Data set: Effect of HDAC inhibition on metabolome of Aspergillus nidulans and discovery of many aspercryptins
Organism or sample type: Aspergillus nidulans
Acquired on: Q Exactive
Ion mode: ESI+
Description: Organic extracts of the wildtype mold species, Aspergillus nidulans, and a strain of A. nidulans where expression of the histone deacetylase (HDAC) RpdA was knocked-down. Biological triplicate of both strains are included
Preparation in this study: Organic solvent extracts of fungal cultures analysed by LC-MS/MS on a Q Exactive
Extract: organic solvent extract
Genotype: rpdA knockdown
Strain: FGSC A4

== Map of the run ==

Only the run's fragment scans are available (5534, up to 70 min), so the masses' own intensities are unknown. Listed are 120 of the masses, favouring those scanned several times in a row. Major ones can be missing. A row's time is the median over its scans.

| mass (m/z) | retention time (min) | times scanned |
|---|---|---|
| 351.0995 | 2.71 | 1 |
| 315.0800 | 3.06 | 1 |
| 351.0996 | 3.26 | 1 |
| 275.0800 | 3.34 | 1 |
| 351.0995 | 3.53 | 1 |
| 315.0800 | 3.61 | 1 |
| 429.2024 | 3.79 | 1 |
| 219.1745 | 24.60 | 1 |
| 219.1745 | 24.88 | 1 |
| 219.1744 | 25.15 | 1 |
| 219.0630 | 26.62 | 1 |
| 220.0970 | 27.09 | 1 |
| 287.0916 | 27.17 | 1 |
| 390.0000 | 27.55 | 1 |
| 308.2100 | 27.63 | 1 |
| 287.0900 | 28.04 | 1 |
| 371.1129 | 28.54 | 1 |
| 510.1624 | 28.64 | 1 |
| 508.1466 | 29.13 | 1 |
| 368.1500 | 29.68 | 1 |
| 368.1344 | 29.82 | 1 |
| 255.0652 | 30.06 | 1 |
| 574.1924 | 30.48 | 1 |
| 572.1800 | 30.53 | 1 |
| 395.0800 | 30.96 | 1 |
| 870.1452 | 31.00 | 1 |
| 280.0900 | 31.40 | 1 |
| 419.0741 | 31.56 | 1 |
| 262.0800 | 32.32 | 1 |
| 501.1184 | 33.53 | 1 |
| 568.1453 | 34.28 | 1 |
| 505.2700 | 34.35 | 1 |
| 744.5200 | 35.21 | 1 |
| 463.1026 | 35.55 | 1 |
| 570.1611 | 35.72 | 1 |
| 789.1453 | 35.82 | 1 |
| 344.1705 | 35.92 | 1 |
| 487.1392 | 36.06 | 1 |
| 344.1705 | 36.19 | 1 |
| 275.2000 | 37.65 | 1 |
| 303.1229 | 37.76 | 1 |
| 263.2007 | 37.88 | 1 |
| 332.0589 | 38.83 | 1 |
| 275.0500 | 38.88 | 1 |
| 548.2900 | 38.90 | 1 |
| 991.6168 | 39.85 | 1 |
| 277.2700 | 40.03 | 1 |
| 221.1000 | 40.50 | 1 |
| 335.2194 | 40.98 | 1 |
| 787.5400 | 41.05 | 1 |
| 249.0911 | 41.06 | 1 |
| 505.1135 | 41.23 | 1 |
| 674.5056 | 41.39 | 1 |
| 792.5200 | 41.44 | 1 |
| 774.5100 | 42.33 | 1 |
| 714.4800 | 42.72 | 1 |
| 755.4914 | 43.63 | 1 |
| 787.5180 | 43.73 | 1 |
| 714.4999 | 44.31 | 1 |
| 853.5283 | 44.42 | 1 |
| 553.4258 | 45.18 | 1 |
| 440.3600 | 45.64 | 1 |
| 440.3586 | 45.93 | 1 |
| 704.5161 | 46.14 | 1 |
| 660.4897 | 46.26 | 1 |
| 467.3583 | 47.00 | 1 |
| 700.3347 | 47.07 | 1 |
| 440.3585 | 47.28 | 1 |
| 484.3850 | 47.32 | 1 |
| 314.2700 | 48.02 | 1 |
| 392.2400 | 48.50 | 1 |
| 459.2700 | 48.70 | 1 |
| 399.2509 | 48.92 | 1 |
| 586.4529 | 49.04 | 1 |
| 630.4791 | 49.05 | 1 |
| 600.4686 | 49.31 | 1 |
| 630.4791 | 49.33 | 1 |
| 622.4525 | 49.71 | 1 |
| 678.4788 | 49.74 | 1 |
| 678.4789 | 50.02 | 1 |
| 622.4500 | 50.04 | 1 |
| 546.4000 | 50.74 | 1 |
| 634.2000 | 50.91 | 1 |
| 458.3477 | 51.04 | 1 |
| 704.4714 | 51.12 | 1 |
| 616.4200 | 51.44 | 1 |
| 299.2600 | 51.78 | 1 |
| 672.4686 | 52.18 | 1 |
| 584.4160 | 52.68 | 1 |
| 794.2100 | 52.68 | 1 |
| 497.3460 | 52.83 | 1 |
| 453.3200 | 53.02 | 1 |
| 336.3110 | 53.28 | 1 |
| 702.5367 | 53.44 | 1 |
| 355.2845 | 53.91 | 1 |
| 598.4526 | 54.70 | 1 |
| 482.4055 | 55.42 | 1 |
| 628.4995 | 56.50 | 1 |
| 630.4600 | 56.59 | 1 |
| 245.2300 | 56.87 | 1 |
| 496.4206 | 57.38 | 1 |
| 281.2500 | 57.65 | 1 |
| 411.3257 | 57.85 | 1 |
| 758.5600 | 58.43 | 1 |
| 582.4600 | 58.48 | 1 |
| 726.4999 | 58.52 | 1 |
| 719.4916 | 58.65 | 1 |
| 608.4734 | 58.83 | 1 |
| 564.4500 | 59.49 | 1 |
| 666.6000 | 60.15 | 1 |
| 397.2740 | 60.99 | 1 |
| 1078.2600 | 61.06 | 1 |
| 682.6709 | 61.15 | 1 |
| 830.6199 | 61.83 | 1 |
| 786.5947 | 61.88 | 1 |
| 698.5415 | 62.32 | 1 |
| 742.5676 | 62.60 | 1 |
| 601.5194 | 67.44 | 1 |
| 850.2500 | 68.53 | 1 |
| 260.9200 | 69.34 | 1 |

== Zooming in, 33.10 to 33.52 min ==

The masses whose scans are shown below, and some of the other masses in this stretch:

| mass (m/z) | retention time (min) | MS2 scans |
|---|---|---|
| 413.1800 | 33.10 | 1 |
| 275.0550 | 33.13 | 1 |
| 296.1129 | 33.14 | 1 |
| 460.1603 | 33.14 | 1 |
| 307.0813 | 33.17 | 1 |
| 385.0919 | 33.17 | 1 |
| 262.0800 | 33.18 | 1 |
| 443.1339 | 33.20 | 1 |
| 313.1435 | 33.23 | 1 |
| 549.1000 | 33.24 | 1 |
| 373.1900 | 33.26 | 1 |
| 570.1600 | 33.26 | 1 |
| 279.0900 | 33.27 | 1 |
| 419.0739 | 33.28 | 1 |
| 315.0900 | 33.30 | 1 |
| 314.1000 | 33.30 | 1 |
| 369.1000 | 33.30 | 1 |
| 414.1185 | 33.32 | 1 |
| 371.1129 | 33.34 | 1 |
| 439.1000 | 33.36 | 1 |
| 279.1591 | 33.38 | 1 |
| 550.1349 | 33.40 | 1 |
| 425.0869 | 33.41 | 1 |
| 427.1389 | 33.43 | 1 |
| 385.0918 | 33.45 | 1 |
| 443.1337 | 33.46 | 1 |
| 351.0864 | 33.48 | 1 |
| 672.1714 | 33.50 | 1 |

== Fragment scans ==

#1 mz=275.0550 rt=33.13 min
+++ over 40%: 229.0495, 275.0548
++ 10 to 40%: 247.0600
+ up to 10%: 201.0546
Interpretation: Composition C14H11O6+; not identified further.
Peak formulas, by exact mass: m/z 201.0546 C12H9O3+; m/z 229.0495 C13H9O4+; m/z 247.0600 C13H11O5+; m/z 275.0548 C14H11O6+ (precursor)

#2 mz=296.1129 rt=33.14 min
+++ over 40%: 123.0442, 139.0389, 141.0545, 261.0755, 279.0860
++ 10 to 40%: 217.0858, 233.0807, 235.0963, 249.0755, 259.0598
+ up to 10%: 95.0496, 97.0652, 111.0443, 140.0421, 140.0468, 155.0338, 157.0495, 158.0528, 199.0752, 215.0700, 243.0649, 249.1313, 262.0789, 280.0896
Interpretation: Likely formula C14H14O6 ([M+NH4]+, ion C14H18NO6+).
Peak formulas, by exact mass: m/z 95.0496 C6H7O+; m/z 97.0652 C6H9O+; m/z 111.0443 C6H7O2+; m/z 123.0442 C7H7O2+; m/z 139.0389 C7H7O3+; m/z 141.0545 C7H9O3+; m/z 155.0338 C7H7O4+; m/z 157.0495 C7H9O4+; m/z 199.0752 C13H11O2+; m/z 215.0700 C13H11O3+; m/z 217.0858 C13H13O3+; m/z 233.0807 C13H13O4+; m/z 235.0963 C13H15O4+; m/z 243.0649 C14H11O4+; m/z 249.0755 C13H13O5+; m/z 261.0755 C14H13O5+; m/z 279.0860 C14H15O6+

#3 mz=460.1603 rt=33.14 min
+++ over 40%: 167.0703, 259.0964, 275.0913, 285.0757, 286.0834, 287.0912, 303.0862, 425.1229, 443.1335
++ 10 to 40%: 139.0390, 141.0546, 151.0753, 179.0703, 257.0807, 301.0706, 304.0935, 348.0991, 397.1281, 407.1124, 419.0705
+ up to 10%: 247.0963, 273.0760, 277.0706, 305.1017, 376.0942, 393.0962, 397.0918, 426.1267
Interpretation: Likely formula C23H22O9 ([M+NH4]+, ion C23H26NO9+).
Peak formulas, by exact mass: m/z 139.0390 C7H7O3+; m/z 141.0546 C7H9O3+; m/z 151.0753 C9H11O2+; m/z 167.0703 C9H11O3+; m/z 179.0703 C10H11O3+; m/z 247.0963 C14H15O4+; m/z 257.0807 C15H13O4+; m/z 259.0964 C15H15O4+; m/z 273.0760 C15H13O5+; m/z 275.0913 C15H15O5+; m/z 277.0706 C14H13O6+; m/z 285.0757 C16H13O5+; m/z 286.0834 C16H14O5+•; m/z 287.0912 C16H15O5+; m/z 301.0706 C16H13O6+; m/z 303.0862 C16H15O6+; m/z 305.1017 C16H17O6+; m/z 348.0991 C21H16O5+•; m/z 397.0918 C21H17O8+; m/z 397.1281 C22H21O7+; m/z 407.1124 C23H19O7+; m/z 425.1229 C23H21O8+; m/z 443.1335 C23H23O9+

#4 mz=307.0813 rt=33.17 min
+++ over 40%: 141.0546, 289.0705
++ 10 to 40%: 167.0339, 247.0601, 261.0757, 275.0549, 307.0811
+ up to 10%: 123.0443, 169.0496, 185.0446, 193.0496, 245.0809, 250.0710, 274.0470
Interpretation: Likely formula C15H14O7 ([M+H]+, ion C15H15O7+).
Peak formulas, by exact mass: m/z 123.0443 C7H7O2+; m/z 141.0546 C7H9O3+; m/z 167.0339 C8H7O4+; m/z 169.0496 C8H9O4+; m/z 185.0446 C8H9O5+; m/z 193.0496 C10H9O4+; m/z 245.0809 C14H13O4+; m/z 247.0601 C13H11O5+; m/z 261.0757 C14H13O5+; m/z 275.0549 C14H11O6+; m/z 289.0705 C15H13O6+; m/z 307.0811 C15H15O7+ (precursor)

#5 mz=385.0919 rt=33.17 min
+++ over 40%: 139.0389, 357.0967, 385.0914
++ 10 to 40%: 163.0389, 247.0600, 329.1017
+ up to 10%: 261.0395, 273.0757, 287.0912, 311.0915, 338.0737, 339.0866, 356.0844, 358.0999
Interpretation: Likely formula C20H16O8 ([M+H]+, ion C20H17O8+).
Peak formulas, by exact mass: m/z 139.0389 C7H7O3+; m/z 163.0389 C9H7O3+; m/z 247.0600 C13H11O5+; m/z 261.0395 C13H9O6+; m/z 273.0757 C15H13O5+; m/z 287.0912 C16H15O5+; m/z 311.0915 C18H15O5+; m/z 329.1017 C18H17O6+; m/z 339.0866 C19H15O6+; m/z 357.0967 C19H17O7+; m/z 385.0914 C20H17O8+ (precursor)
Structure candidates for C20H16O8 [M+H]+, most likely first: O=c1c(O)cccc2c(C3Oc4cc(O)cc(O)c4CC3O)cc(O)c(O)c12 0.45; other 0.55

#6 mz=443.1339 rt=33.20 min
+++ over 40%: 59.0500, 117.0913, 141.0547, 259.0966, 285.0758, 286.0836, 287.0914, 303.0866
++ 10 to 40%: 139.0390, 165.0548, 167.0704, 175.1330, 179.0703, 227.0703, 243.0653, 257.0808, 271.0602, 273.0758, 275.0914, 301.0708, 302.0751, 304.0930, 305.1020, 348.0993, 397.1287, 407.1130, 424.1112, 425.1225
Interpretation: Composition C23H23O9+; not identified further.
Peak formulas, by exact mass: m/z 59.0500 C3H7O+; m/z 117.0913 C6H13O2+; m/z 139.0390 C7H7O3+; m/z 141.0547 C7H9O3+; m/z 165.0548 C9H9O3+; m/z 167.0704 C9H11O3+; m/z 179.0703 C10H11O3+; m/z 227.0703 C14H11O3+; m/z 243.0653 C14H11O4+; m/z 257.0808 C15H13O4+; m/z 259.0966 C15H15O4+; m/z 271.0602 C15H11O5+; m/z 273.0758 C15H13O5+; m/z 275.0914 C15H15O5+; m/z 285.0758 C16H13O5+; m/z 286.0836 C16H14O5+•; m/z 287.0914 C16H15O5+; m/z 301.0708 C16H13O6+; m/z 303.0866 C16H15O6+; m/z 305.1020 C16H17O6+; m/z 348.0993 C21H16O5+•; m/z 397.1287 C22H21O7+; m/z 407.1130 C23H19O7+; m/z 425.1225 C23H21O8+

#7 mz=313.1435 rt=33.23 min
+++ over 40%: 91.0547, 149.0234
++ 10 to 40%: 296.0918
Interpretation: Composition C19H21O4+; not identified further.
Peak formulas, by exact mass: m/z 91.0547 C7H7+; m/z 149.0234 C8H5O3+

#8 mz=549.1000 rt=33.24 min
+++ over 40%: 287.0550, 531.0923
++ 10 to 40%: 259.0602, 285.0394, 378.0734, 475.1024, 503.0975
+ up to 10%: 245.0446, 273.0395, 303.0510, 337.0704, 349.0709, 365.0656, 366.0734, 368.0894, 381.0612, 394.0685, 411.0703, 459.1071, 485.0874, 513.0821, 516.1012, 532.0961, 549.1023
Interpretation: Mass differences fit H2O to 531.0923, CH2O2 to 503.0975, C2H2O3 to 475.1024. Tentative formulas, best first: C26H22NaO12+ 0.81; C24H25N2O9S2+ 0.12. If right, neutral C26H22O12, [M+Na]+. Under C26H22NaO12+: assigned product ions: 531.0923 C26H20NaO11+, 503.0975 C25H20NaO10+, 485.0874 C25H18NaO9+, 411.0703 C19H16NaO9+, 381.0612 C20H13O8+, 303.0510 C15H11O7+, 287.0550 C15H11O6+, 285.0394 C15H9O6+, 273.0395 C14H9O6+, 259.0602 C14H11O5+, 245.0446 C13H9O5+. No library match.

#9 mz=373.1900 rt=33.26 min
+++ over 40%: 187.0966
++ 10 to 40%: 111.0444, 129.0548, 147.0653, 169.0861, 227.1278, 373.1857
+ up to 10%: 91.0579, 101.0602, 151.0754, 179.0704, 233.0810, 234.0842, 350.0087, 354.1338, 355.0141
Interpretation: Possibly a dimer of the ion at 187.0966. Fragments with one fitting formula: 129.0548 C6H9O3+, 111.0444 C6H7O2+. Tentative formulas, best first: C16H29N4O4S+ 0.08. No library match.

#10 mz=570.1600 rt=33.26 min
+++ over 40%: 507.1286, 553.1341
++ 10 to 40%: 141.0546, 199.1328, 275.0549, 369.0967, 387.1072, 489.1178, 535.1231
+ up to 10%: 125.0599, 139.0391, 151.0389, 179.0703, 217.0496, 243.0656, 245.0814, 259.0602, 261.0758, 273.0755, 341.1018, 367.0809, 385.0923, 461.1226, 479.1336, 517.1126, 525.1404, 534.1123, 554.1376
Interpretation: Likely formula C28H24O12 ([M+NH4]+, ion C28H28NO12+).
Peak formulas, by exact mass: m/z 125.0599 C7H9O2+; m/z 139.0391 C7H7O3+; m/z 141.0546 C7H9O3+; m/z 151.0389 C8H7O3+; m/z 179.0703 C10H11O3+; m/z 199.1328 C11H19O3+; m/z 217.0496 C12H9O4+; m/z 243.0656 C14H11O4+; m/z 245.0814 C14H13O4+; m/z 259.0602 C14H11O5+; m/z 261.0758 C14H13O5+; m/z 273.0755 C15H13O5+; m/z 275.0549 C14H11O6+; m/z 341.1018 C19H17O6+; m/z 367.0809 C20H15O7+; m/z 369.0967 C20H17O7+; m/z 385.0923 C20H17O8+; m/z 387.1072 C20H19O8+; m/z 461.1226 C26H21O8+; m/z 479.1336 C26H23O9+; m/z 489.1178 C27H21O9+; m/z 507.1286 C27H23O10+; m/z 517.1126 C28H21O10+; m/z 525.1404 C27H25O11+; m/z 535.1231 C28H23O11+; m/z 553.1341 C28H25O12+

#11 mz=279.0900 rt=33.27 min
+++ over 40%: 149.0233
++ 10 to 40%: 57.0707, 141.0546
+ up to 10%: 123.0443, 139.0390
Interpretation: Tentative formulas, best first: C11H19O6S+ 0.51. If right, neutral C11H18O6S, [M+H]+. Under C11H19O6S+: assigned product ions: 149.0233 C8H5O3+, 141.0546 C7H9O3+, 139.0390 C7H7O3+, 123.0443 C7H7O2+, 57.0707 C4H9+. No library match.

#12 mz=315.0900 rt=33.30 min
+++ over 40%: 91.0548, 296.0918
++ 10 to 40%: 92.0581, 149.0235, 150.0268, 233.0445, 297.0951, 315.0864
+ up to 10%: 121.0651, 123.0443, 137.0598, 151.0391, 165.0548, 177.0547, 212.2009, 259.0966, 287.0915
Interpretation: Fragments with one fitting formula: 123.0443 C7H7O2+, 91.0548 C7H7+. No formula scored well. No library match.

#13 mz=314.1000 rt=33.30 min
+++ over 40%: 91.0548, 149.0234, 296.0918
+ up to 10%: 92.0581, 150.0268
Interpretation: Fragments with one fitting formula: 91.0548 C7H7+. Tentative formulas, best first: C12H21KNO6+ 0.12. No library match.

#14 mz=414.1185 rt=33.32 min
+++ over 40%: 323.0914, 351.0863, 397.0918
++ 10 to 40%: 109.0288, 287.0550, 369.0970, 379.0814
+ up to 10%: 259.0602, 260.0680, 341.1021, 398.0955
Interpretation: Likely formula C21H16O8 ([M+NH4]+, ion C21H20NO8+).
Peak formulas, by exact mass: m/z 109.0288 C6H5O2+; m/z 259.0602 C14H11O5+; m/z 287.0550 C15H11O6+; m/z 323.0914 C19H15O5+; m/z 341.1021 C19H17O6+; m/z 351.0863 C20H15O6+; m/z 369.0970 C20H17O7+; m/z 379.0814 C21H15O7+; m/z 397.0918 C21H17O8+
Structure candidates for C21H16O8 [M+NH4]+, most likely first: CC1=CC(=O)C2(O)C(=O)C3=C(O)C(=O)C4=C(Oc5cc(C)cc(O)c5O4)C3(C)C12 0.23; CC1=CC(=O)C2(O)C(=O)C3=C(O)C(=O)C4=C(Oc5c(O)cc(C)cc5O4)C3(C)C12 0.16; other 0.61

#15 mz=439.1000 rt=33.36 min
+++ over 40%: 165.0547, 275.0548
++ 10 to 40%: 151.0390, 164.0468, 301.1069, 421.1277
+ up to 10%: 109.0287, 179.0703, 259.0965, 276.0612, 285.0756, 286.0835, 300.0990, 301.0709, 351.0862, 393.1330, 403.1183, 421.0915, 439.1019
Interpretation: Likely formula C23H18O9 ([M+H]+, ion C23H19O9+).
Peak formulas, by exact mass: m/z 109.0287 C6H5O2+; m/z 151.0390 C8H7O3+; m/z 164.0468 C9H8O3+•; m/z 165.0547 C9H9O3+; m/z 179.0703 C10H11O3+; m/z 259.0965 C15H15O4+; m/z 275.0548 C14H11O6+; m/z 285.0756 C16H13O5+; m/z 301.0709 C16H13O6+; m/z 351.0862 C20H15O6+; m/z 421.0915 C23H17O8+; m/z 439.1019 C23H19O9+ (precursor)

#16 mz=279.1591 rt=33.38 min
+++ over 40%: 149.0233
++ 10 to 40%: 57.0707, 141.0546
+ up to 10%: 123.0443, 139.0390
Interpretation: Likely formula C16H22O4 ([M+H]+, ion C16H23O4+). Likely class: Benzene and substituted derivatives.
Peak formulas, by exact mass: m/z 57.0707 C4H9+; m/z 123.0443 C7H7O2+; m/z 139.0390 C7H7O3+; m/z 141.0546 C7H9O3+; m/z 149.0233 C8H5O3+

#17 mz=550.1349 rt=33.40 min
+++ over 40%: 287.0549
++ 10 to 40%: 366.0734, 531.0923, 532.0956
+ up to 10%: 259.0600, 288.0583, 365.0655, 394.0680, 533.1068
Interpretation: Tentative formulas, best first: C28H24NO11+ 0.66. Under C28H24NO11+: fragment formulas: 365.0655 C20H13O7+, 287.0549 C15H11O6+, 259.0600 C14H11O5+. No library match.

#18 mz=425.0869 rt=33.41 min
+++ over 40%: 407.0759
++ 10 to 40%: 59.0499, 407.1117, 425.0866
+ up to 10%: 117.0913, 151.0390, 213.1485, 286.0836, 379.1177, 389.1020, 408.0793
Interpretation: Composition C22H17O9+; not identified further.
Peak formulas, by exact mass: m/z 59.0499 C3H7O+; m/z 151.0390 C8H7O3+; m/z 407.0759 C22H15O8+; m/z 425.0866 C22H17O9+ (precursor)

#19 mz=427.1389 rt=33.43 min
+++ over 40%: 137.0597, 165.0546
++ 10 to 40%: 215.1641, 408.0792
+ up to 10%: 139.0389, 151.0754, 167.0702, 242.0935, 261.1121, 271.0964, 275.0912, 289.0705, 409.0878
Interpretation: Likely formula C23H22O8 ([M+H]+, ion C23H23O8+).
Peak formulas, by exact mass: m/z 137.0597 C8H9O2+; m/z 139.0389 C7H7O3+; m/z 151.0754 C9H11O2+; m/z 165.0546 C9H9O3+; m/z 167.0702 C9H11O3+; m/z 261.1121 C15H17O4+; m/z 271.0964 C16H15O4+; m/z 275.0912 C15H15O5+; m/z 289.0705 C15H13O6+

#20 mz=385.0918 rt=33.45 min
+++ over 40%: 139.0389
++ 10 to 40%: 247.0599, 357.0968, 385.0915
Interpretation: Composition C20H17O8+; not identified further.
Peak formulas, by exact mass: m/z 139.0389 C7H7O3+; m/z 247.0599 C13H11O5+; m/z 357.0968 C19H17O7+; m/z 385.0915 C20H17O8+ (precursor)

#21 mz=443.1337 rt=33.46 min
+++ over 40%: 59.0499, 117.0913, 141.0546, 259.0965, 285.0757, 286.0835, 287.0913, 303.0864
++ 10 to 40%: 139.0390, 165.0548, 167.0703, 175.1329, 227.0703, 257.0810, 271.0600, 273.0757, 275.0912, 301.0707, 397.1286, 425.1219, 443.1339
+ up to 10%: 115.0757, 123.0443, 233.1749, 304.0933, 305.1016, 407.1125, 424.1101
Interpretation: Composition C23H23O9+; not identified further.
Peak formulas, by exact mass: m/z 59.0499 C3H7O+; m/z 115.0757 C6H11O2+; m/z 117.0913 C6H13O2+; m/z 123.0443 C7H7O2+; m/z 139.0390 C7H7O3+; m/z 141.0546 C7H9O3+; m/z 165.0548 C9H9O3+; m/z 167.0703 C9H11O3+; m/z 227.0703 C14H11O3+; m/z 257.0810 C15H13O4+; m/z 259.0965 C15H15O4+; m/z 271.0600 C15H11O5+; m/z 273.0757 C15H13O5+; m/z 275.0912 C15H15O5+; m/z 285.0757 C16H13O5+; m/z 286.0835 C16H14O5+•; m/z 287.0913 C16H15O5+; m/z 301.0707 C16H13O6+; m/z 303.0864 C16H15O6+; m/z 305.1016 C16H17O6+; m/z 397.1286 C22H21O7+; m/z 407.1125 C23H19O7+; m/z 443.1339 C23H23O9+ (precursor)

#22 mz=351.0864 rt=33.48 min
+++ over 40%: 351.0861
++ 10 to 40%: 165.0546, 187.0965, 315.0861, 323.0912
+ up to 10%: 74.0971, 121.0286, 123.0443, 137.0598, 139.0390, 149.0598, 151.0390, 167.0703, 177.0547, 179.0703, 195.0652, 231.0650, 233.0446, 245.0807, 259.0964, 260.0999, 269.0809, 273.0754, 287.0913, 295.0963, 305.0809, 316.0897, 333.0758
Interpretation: Composition C20H15O6+; not identified further.
Peak formulas, by exact mass: m/z 121.0286 C7H5O2+; m/z 123.0443 C7H7O2+; m/z 137.0598 C8H9O2+; m/z 139.0390 C7H7O3+; m/z 149.0598 C9H9O2+; m/z 151.0390 C8H7O3+; m/z 165.0546 C9H9O3+; m/z 177.0547 C10H9O3+; m/z 231.0650 C13H11O4+; m/z 233.0446 C12H9O5+; m/z 269.0809 C16H13O4+; m/z 295.0963 C18H15O4+; m/z 305.0809 C19H13O4+; m/z 323.0912 C19H15O5+; m/z 333.0758 C20H13O5+; m/z 351.0861 C20H15O6+ (precursor)

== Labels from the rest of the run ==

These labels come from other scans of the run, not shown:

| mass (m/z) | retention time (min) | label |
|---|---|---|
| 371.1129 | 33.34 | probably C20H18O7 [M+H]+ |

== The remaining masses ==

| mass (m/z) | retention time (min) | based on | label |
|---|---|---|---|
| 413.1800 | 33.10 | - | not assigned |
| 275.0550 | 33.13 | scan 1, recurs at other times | C14H11O6+ (perhaps background, or a peak's tail) |
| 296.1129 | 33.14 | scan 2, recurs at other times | probably C14H14O6 [M+NH4]+ (perhaps background, or a peak's tail) |
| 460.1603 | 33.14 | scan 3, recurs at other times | probably C23H22O9 [M+NH4]+ (perhaps background, or a peak's tail) |
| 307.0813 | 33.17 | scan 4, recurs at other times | probably C15H14O7 [M+H]+ (perhaps background, or a peak's tail) |
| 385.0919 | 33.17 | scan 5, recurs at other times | probably C20H16O8 [M+H]+ (perhaps background, or a peak's tail) |
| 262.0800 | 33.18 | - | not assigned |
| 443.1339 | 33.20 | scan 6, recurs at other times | C23H23O9+ (perhaps background, or a peak's tail) |
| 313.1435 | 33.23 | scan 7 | C19H21O4+ |
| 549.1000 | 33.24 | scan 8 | not assigned |
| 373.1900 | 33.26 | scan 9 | not assigned |
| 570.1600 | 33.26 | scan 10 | probably C28H24O12 [M+NH4]+ |
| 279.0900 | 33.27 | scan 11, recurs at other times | not assigned (perhaps background, or a peak's tail) |
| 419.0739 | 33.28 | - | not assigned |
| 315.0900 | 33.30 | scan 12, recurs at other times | not assigned (perhaps background, or a peak's tail) |
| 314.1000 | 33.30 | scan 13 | not assigned |
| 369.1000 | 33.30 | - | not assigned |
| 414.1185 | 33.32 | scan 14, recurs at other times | probably C21H16O8 [M+NH4]+ (perhaps background, or a peak's tail) |
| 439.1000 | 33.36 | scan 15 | probably C23H18O9 [M+H]+ |
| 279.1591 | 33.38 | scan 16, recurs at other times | probably C16H22O4 [M+H]+ (perhaps background, or a peak's tail) |
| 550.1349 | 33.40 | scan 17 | not assigned |
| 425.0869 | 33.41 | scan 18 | C22H17O9+ |
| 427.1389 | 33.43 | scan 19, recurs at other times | probably C23H22O8 [M+H]+ (perhaps background, or a peak's tail) |
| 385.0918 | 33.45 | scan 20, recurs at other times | C20H17O8+ (perhaps background, or a peak's tail) |
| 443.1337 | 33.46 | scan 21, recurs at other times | C23H23O9+ (perhaps background, or a peak's tail) |
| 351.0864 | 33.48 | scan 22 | C20H15O6+ |
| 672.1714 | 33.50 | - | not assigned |